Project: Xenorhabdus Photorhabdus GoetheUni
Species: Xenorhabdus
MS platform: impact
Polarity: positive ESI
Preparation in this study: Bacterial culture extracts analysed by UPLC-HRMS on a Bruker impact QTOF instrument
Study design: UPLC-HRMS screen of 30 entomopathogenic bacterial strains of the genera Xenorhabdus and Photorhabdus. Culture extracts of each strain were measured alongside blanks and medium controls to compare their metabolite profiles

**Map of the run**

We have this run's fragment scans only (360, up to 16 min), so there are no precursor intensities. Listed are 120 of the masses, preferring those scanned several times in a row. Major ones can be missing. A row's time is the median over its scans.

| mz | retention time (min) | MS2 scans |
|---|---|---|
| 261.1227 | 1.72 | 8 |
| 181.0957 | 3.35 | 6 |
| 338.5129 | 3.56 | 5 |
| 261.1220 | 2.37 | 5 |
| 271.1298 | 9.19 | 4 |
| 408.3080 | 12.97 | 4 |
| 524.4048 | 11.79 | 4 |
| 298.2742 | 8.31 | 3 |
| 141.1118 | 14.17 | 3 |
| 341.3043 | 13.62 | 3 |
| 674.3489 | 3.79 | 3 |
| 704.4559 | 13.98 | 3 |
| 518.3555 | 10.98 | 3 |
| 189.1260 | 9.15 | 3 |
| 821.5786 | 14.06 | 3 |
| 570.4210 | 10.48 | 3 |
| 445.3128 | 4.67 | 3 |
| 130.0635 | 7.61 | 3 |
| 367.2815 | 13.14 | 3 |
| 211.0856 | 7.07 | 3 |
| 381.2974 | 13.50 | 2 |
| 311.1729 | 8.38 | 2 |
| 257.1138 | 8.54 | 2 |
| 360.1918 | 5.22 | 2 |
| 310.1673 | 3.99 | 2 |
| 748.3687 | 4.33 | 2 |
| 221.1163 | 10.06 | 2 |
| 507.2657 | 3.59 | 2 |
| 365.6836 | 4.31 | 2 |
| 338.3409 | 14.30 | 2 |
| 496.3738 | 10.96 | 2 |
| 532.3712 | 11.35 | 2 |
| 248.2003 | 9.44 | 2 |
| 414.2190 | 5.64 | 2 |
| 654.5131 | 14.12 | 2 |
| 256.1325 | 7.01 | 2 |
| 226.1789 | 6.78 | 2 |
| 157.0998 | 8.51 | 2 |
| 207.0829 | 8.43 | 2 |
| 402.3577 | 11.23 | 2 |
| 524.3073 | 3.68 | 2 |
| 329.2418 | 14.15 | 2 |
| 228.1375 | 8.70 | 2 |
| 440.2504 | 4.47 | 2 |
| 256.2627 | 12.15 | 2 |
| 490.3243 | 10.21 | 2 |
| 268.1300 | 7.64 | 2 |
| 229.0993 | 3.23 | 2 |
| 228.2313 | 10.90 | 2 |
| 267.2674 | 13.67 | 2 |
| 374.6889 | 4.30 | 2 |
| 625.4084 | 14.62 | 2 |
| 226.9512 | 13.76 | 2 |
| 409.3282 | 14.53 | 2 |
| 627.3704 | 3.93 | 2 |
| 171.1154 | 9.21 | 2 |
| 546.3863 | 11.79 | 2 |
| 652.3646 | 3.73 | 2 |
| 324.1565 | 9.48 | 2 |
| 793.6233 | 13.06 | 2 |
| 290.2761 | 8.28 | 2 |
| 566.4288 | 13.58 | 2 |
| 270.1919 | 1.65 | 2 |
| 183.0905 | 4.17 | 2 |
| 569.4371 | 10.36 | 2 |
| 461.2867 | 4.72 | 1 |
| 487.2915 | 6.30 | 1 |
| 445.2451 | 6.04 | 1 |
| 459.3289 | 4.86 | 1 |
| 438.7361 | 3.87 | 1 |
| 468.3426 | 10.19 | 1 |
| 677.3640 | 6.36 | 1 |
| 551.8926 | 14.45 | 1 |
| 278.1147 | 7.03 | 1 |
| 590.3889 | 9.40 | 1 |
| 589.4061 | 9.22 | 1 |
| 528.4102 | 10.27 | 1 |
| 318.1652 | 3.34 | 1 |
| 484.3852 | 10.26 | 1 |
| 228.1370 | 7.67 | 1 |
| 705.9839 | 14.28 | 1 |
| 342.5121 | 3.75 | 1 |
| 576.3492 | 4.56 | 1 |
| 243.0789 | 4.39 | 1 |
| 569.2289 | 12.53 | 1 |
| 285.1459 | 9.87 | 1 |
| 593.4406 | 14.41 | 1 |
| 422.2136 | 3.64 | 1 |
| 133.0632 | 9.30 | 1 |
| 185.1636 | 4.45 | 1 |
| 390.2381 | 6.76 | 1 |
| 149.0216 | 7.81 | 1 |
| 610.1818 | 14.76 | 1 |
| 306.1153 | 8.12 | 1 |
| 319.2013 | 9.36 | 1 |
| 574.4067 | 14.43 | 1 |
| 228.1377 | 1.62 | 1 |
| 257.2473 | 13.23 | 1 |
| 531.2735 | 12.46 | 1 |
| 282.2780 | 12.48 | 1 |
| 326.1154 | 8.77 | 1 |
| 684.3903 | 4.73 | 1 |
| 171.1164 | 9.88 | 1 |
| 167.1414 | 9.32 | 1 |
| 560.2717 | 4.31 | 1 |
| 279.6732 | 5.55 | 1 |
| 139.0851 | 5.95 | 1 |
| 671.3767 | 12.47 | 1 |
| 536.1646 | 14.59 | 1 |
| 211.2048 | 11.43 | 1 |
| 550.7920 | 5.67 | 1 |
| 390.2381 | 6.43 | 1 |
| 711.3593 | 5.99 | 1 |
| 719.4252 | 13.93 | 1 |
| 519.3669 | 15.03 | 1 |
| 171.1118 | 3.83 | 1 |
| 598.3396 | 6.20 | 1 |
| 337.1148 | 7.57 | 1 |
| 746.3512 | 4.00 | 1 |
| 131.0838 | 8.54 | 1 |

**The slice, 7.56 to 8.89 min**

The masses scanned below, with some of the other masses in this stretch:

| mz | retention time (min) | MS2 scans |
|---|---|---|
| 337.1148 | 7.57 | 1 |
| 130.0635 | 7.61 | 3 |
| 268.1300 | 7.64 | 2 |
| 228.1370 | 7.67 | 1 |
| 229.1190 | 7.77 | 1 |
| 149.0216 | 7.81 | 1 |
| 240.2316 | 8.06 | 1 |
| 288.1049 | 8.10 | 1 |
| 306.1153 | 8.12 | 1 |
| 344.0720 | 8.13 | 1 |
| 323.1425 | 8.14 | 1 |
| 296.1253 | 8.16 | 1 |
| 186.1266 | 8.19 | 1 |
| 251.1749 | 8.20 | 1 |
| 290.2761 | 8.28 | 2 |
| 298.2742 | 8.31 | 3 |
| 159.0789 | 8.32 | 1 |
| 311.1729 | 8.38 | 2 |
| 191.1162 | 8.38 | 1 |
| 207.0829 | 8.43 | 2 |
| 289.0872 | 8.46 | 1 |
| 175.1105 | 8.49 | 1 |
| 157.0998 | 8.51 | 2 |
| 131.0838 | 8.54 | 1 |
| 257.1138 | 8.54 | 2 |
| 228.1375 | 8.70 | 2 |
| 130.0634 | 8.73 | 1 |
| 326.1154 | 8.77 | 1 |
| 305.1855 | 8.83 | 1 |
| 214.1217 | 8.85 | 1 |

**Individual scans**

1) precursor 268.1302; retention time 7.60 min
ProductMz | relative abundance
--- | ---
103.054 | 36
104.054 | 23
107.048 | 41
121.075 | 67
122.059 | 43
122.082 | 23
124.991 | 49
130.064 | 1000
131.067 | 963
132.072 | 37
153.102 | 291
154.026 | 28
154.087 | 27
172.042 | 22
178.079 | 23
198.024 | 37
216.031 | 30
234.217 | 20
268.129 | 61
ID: Formula candidates: C9H22N3O4S+, score 0.09. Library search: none.

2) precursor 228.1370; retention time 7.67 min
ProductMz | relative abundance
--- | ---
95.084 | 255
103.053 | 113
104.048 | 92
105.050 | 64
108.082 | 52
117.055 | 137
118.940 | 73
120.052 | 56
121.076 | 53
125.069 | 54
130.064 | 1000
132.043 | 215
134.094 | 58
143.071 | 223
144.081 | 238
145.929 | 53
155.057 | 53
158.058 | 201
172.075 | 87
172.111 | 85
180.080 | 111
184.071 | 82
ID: Best ion formula, uncertain: C15H18NO+. Estimated probability 0.72.
Peaks:
  95.084: C7H11+
  103.053: C8H7+
  104.048: C7H6N+
  130.064: C9H8N+
  132.043: C8H6NO+
  134.094: C9H12N+
  144.081: C10H10N+
  158.058: C10H8NO+
  172.075: C11H10NO+
  172.111: C12H14N+
  180.080: C13H10N+

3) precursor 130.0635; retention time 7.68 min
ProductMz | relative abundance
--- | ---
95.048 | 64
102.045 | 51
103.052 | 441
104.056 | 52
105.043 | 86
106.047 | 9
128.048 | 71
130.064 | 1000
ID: The ion is C9H8N+. Estimated probability 0.98.
Peaks:
  103.052: C8H7+
  130.064: C9H8N+ precursor

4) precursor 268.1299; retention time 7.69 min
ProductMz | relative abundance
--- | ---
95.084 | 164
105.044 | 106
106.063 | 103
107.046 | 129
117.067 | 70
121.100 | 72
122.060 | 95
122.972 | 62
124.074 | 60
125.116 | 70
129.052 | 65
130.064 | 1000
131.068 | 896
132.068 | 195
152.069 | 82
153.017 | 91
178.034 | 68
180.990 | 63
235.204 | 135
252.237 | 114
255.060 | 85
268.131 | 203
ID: Formula candidates: C10H23NO5P+, score 0.21. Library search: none.

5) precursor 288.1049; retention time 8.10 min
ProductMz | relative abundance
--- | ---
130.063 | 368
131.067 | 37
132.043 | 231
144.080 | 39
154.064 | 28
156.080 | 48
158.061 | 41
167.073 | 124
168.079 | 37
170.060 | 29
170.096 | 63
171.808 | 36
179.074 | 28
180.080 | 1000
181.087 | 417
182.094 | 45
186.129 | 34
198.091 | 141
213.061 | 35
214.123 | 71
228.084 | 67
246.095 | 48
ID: Best ion formula, uncertain: C16H18NO2S+. Estimated probability 0.58.
Peaks:
  130.063: C9H8N+
  132.043: C8H6NO+
  156.080: C11H10N+
  158.061: C7H12NOS+
  170.096: C12H12N+
  182.094: C13H12N+
  214.123: C14H16NO+
  228.084: C14H14NS+
  246.095: C14H16NOS+

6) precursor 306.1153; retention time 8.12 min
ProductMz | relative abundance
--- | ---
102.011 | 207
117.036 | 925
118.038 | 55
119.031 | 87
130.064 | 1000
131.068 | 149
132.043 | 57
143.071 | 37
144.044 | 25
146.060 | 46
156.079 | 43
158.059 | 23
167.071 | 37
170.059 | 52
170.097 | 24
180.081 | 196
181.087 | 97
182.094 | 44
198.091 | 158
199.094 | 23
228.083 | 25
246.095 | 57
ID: Formula candidates: C16H20NO3S+, score 0.62. The first would be C16H19NO3S as [M+H]+. Under C16H20NO3S+: fragment formulas: 246.095 C14H16NOS+, 182.094 C13H12N+, 180.081 C10H14NS+, 170.059 C11H8NO+, 156.079 C11H10N+, 146.060 C9H8NO+, 132.043 C8H6NO+, 130.064 C9H8N+, 117.036 C5H9OS+. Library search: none.

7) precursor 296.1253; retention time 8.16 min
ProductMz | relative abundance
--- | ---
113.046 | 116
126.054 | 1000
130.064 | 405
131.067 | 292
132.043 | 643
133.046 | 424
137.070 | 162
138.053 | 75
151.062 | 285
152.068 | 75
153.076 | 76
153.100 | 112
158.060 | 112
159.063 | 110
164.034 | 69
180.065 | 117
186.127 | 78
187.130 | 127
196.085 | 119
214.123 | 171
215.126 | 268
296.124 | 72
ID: Best ion formula, uncertain: C16H19NNaO3+. Another ion of the same compound would help confirm this. Estimated probability 0.72.
Peaks:
  126.054: C6H8NO2+
  130.064: C9H8N+
  132.043: C8H6NO+
  158.060: C10H8NO+
  164.034: C8H6NO3+
  180.065: C9H10NO3+
  186.127: C13H16N+
  214.123: C14H16NO+
  296.124: C16H19NNaO3+ precursor

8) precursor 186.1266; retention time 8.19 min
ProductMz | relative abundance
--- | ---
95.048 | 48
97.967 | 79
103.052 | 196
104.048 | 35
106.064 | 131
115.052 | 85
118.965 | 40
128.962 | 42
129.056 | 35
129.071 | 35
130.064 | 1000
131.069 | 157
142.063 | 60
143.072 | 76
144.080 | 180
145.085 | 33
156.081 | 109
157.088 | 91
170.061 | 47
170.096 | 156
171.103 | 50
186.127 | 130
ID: Likely formula C13H15N ([M+H]+, ion C13H16N+). Estimated probability 0.82.
Peaks:
  103.052: C8H7+
  106.064: C7H8N+
  115.052: C9H7+
  130.064: C9H8N+
  142.063: C10H8N+
  144.080: C10H10N+
  156.081: C11H10N+
  170.096: C12H12N+
  186.127: C13H16N+ precursor

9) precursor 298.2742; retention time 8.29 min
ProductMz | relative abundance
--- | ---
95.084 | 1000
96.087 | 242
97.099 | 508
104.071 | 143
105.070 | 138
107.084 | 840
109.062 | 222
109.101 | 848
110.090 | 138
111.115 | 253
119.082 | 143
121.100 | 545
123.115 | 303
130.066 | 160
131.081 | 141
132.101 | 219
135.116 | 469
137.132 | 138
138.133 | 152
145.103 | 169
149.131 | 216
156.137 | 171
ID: Best ion formula, uncertain: C18H36NO2+. Estimated probability 0.59.
Peaks:
  95.084: C7H11+
  97.099: C7H13+
  105.070: C8H9+
  107.084: C8H11+
  109.062: C7H9O+
  109.101: C8H13+
  111.115: C8H15+
  121.100: C9H13+
  123.115: C9H15+
  132.101: C6H14NO2+
  135.116: C10H15+
  137.132: C10H17+
  149.131: C11H17+
  156.137: C9H18NO+

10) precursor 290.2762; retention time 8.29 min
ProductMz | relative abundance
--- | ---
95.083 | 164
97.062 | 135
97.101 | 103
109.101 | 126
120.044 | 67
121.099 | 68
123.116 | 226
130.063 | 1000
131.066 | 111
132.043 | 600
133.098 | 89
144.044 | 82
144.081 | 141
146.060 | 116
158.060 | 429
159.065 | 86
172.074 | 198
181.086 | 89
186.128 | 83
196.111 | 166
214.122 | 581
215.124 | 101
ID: No formula scored well. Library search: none.

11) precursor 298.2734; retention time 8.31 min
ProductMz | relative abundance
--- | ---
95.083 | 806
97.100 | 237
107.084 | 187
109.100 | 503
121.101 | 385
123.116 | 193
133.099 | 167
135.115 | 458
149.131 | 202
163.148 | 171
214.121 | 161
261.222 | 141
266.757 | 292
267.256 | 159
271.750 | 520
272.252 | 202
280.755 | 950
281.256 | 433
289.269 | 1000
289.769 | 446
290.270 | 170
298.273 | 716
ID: Best ion formula, uncertain: C18H36NO2+.

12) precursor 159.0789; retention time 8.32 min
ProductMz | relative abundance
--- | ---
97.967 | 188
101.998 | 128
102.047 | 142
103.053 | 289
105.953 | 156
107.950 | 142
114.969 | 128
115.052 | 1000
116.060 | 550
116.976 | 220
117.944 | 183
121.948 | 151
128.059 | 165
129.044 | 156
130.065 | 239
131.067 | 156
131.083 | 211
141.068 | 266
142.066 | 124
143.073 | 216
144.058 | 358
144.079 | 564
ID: Precursor loses H2O to 141.068, CO to 131.083. No formula scored well. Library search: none.

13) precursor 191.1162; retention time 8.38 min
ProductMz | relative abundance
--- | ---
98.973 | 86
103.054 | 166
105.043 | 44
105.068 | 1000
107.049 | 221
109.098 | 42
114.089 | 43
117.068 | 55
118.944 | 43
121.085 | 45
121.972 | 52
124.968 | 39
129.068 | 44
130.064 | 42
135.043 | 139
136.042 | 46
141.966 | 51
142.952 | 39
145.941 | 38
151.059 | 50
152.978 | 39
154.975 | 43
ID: Best ion formula, uncertain: C11H15N2O+. Estimated probability 0.59.
Peaks:
  103.054: C8H7+
  105.043: C6H5N2+
  105.068: C8H9+
  107.049: C7H7O+
  114.089: C6H12NO+
  117.068: C9H9+
  129.068: C10H9+
  130.064: C9H8N+

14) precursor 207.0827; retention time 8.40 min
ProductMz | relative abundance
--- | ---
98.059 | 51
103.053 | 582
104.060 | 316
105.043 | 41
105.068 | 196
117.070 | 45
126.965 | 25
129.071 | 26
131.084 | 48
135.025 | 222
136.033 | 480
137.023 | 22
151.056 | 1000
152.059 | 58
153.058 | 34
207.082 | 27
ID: Best ion formula, uncertain: C12H15OS+. Estimated probability 0.57.
Peaks:
  103.053: C8H7+
  105.068: C8H9+
  117.070: C9H9+
  131.084: C10H11+
  135.025: C8H7S+
  151.056: C9H11S+
  207.082: C12H15OS+ precursor

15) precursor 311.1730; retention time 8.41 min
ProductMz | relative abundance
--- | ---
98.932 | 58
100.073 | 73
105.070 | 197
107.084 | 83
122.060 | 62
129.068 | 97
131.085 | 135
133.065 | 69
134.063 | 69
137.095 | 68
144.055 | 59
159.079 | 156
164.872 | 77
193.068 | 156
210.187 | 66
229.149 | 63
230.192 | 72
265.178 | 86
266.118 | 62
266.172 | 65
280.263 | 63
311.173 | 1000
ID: Best ion formula, uncertain: C19H23N2O2+.

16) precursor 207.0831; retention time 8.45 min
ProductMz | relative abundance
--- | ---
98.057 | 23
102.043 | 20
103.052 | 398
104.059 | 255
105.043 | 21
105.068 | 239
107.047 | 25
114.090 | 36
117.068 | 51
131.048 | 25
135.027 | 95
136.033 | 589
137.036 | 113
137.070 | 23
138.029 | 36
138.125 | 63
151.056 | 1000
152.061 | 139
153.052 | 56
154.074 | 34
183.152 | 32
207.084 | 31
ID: Best ion formula, uncertain: C12H15OS+. Estimated probability 0.57.
Peaks:
  103.052: C8H7+
  105.068: C8H9+
  117.068: C9H9+
  135.027: C8H7S+
  151.056: C9H11S+
  207.084: C12H15OS+ precursor

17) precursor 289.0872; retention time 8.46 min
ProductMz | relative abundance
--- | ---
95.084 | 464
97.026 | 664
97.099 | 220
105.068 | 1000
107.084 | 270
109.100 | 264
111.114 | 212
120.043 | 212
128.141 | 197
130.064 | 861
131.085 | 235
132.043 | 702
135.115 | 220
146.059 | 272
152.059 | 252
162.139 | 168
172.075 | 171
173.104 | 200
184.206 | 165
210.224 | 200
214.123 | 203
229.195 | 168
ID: By mass alone: 97.099 C7H13+. No formula scored well. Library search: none.

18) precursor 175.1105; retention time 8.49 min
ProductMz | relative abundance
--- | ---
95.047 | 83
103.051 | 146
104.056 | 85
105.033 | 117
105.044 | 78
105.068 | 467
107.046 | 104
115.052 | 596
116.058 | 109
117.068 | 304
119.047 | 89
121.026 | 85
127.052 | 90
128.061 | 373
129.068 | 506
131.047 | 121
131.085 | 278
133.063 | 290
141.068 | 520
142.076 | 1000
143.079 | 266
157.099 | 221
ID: The ion is C12H15O+. Estimated probability 1.00.
Peaks:
  95.047: C6H7O+
  105.033: C7H5O+
  105.068: C8H9+
  107.046: C7H7O+
  115.052: C9H7+
  117.068: C9H9+
  119.047: C8H7O+
  127.052: C10H7+
  129.068: C10H9+
  131.047: C9H7O+
  131.085: C10H11+
  133.063: C9H9O+
  141.068: C11H9+
  157.099: C12H13+

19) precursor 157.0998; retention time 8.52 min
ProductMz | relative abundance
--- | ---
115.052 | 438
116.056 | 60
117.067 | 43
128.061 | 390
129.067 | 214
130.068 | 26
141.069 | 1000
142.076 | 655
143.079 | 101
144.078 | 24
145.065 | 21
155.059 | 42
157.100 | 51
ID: The ion is C12H13+. Estimated probability 1.00.
Peaks:
  115.052: C9H7+
  117.067: C9H9+
  129.067: C10H9+
  141.069: C11H9+
  157.100: C12H13+ precursor

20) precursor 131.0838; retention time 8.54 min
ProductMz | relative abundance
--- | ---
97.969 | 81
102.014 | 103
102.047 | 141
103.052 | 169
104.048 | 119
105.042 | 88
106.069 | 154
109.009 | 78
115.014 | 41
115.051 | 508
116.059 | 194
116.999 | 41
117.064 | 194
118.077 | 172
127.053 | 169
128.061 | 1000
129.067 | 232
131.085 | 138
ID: The ion is C10H11+. This scan alone may not settle the call.

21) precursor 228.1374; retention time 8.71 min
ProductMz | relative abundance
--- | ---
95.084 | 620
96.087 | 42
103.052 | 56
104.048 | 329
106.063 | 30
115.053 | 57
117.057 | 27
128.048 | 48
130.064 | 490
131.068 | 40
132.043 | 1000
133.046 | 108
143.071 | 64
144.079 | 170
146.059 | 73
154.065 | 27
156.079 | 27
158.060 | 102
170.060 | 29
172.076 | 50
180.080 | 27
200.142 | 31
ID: The ion is C15H18NO+. Estimated probability 0.99.
Peaks:
  95.084: C7H11+
  103.052: C8H7+
  104.048: C7H6N+
  115.053: C9H7+
  128.048: C9H6N+
  130.064: C9H8N+
  132.043: C8H6NO+
  144.079: C10H10N+
  146.059: C9H8NO+
  158.060: C10H8NO+
  172.076: C11H10NO+

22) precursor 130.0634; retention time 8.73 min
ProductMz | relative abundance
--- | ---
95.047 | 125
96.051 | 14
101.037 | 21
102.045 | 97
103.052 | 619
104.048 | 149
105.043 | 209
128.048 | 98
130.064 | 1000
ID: The ion is C9H8N+. Estimated probability 0.98.
Peaks:
  103.052: C8H7+
  104.048: C7H6N+
  130.064: C9H8N+ precursor

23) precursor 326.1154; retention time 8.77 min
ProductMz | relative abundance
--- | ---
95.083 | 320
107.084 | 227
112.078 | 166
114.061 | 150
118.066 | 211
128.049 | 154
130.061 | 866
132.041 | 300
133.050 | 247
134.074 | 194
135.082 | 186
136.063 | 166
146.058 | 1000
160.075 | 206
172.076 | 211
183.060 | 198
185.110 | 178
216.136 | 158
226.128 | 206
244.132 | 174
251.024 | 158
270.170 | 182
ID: Formula candidates: C14H20N3O4S+, score 0.15. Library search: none.

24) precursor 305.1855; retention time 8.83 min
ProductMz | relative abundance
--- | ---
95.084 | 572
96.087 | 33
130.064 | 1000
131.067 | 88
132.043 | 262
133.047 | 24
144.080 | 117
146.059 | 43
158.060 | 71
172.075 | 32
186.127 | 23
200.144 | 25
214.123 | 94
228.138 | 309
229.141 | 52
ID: Best ion formula, uncertain: C17H25N2O3+. Estimated probability 0.51.
Peaks:
  95.084: C7H11+
  130.064: C9H8N+
  132.043: C8H6NO+
  144.080: C10H10N+
  146.059: C9H8NO+
  158.060: C10H8NO+
  214.123: C14H16NO+
  228.138: C15H18NO+

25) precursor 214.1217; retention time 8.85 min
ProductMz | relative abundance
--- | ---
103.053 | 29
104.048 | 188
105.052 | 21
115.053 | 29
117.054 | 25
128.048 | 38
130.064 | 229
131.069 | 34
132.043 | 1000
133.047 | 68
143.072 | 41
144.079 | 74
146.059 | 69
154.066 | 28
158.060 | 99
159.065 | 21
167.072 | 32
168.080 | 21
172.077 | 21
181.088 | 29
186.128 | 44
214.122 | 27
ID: The ion is C14H16NO+. Estimated probability 0.99.
Peaks:
  104.048: C7H6N+
  130.064: C9H8N+
  132.043: C8H6NO+
  144.079: C10H10N+
  146.059: C9H8NO+
  158.060: C10H8NO+
  186.128: C13H16N+
  214.122: C14H16NO+ precursor

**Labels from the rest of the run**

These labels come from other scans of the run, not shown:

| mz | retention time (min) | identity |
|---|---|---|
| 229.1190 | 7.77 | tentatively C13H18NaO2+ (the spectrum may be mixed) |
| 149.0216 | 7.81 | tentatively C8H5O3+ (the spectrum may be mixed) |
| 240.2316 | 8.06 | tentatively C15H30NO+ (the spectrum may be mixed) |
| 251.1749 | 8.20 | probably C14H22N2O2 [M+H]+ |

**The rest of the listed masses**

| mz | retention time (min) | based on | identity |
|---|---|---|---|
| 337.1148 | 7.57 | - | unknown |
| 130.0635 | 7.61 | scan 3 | C9H8N+ |
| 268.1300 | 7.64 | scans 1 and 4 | unknown |
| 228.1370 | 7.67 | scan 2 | tentatively C15H18NO+ |
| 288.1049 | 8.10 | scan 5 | tentatively C16H18NO2S+ |
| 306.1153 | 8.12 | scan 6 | unknown |
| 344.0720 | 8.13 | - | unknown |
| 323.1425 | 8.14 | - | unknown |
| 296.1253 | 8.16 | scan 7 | tentatively C16H19NNaO3+ |
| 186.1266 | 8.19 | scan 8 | probably C13H15N [M+H]+ |
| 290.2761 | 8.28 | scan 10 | unknown |
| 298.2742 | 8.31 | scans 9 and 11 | tentatively C18H36NO2+ |
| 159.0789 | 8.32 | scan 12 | unknown |
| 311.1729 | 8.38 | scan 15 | tentatively C19H23N2O2+ |
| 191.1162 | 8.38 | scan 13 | tentatively C11H15N2O+ |
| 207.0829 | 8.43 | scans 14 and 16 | tentatively C12H15OS+ |
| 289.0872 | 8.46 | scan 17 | unknown |
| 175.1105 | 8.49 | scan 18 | C12H15O+ |
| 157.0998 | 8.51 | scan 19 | C12H13+ |
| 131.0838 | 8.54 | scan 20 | probably C10H11+ |
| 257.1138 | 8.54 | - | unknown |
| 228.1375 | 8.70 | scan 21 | C15H18NO+ |
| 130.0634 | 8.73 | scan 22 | C9H8N+ |
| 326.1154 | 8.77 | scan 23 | unknown |
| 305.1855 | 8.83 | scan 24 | tentatively C17H25N2O3+ |
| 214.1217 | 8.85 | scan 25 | C14H16NO+ |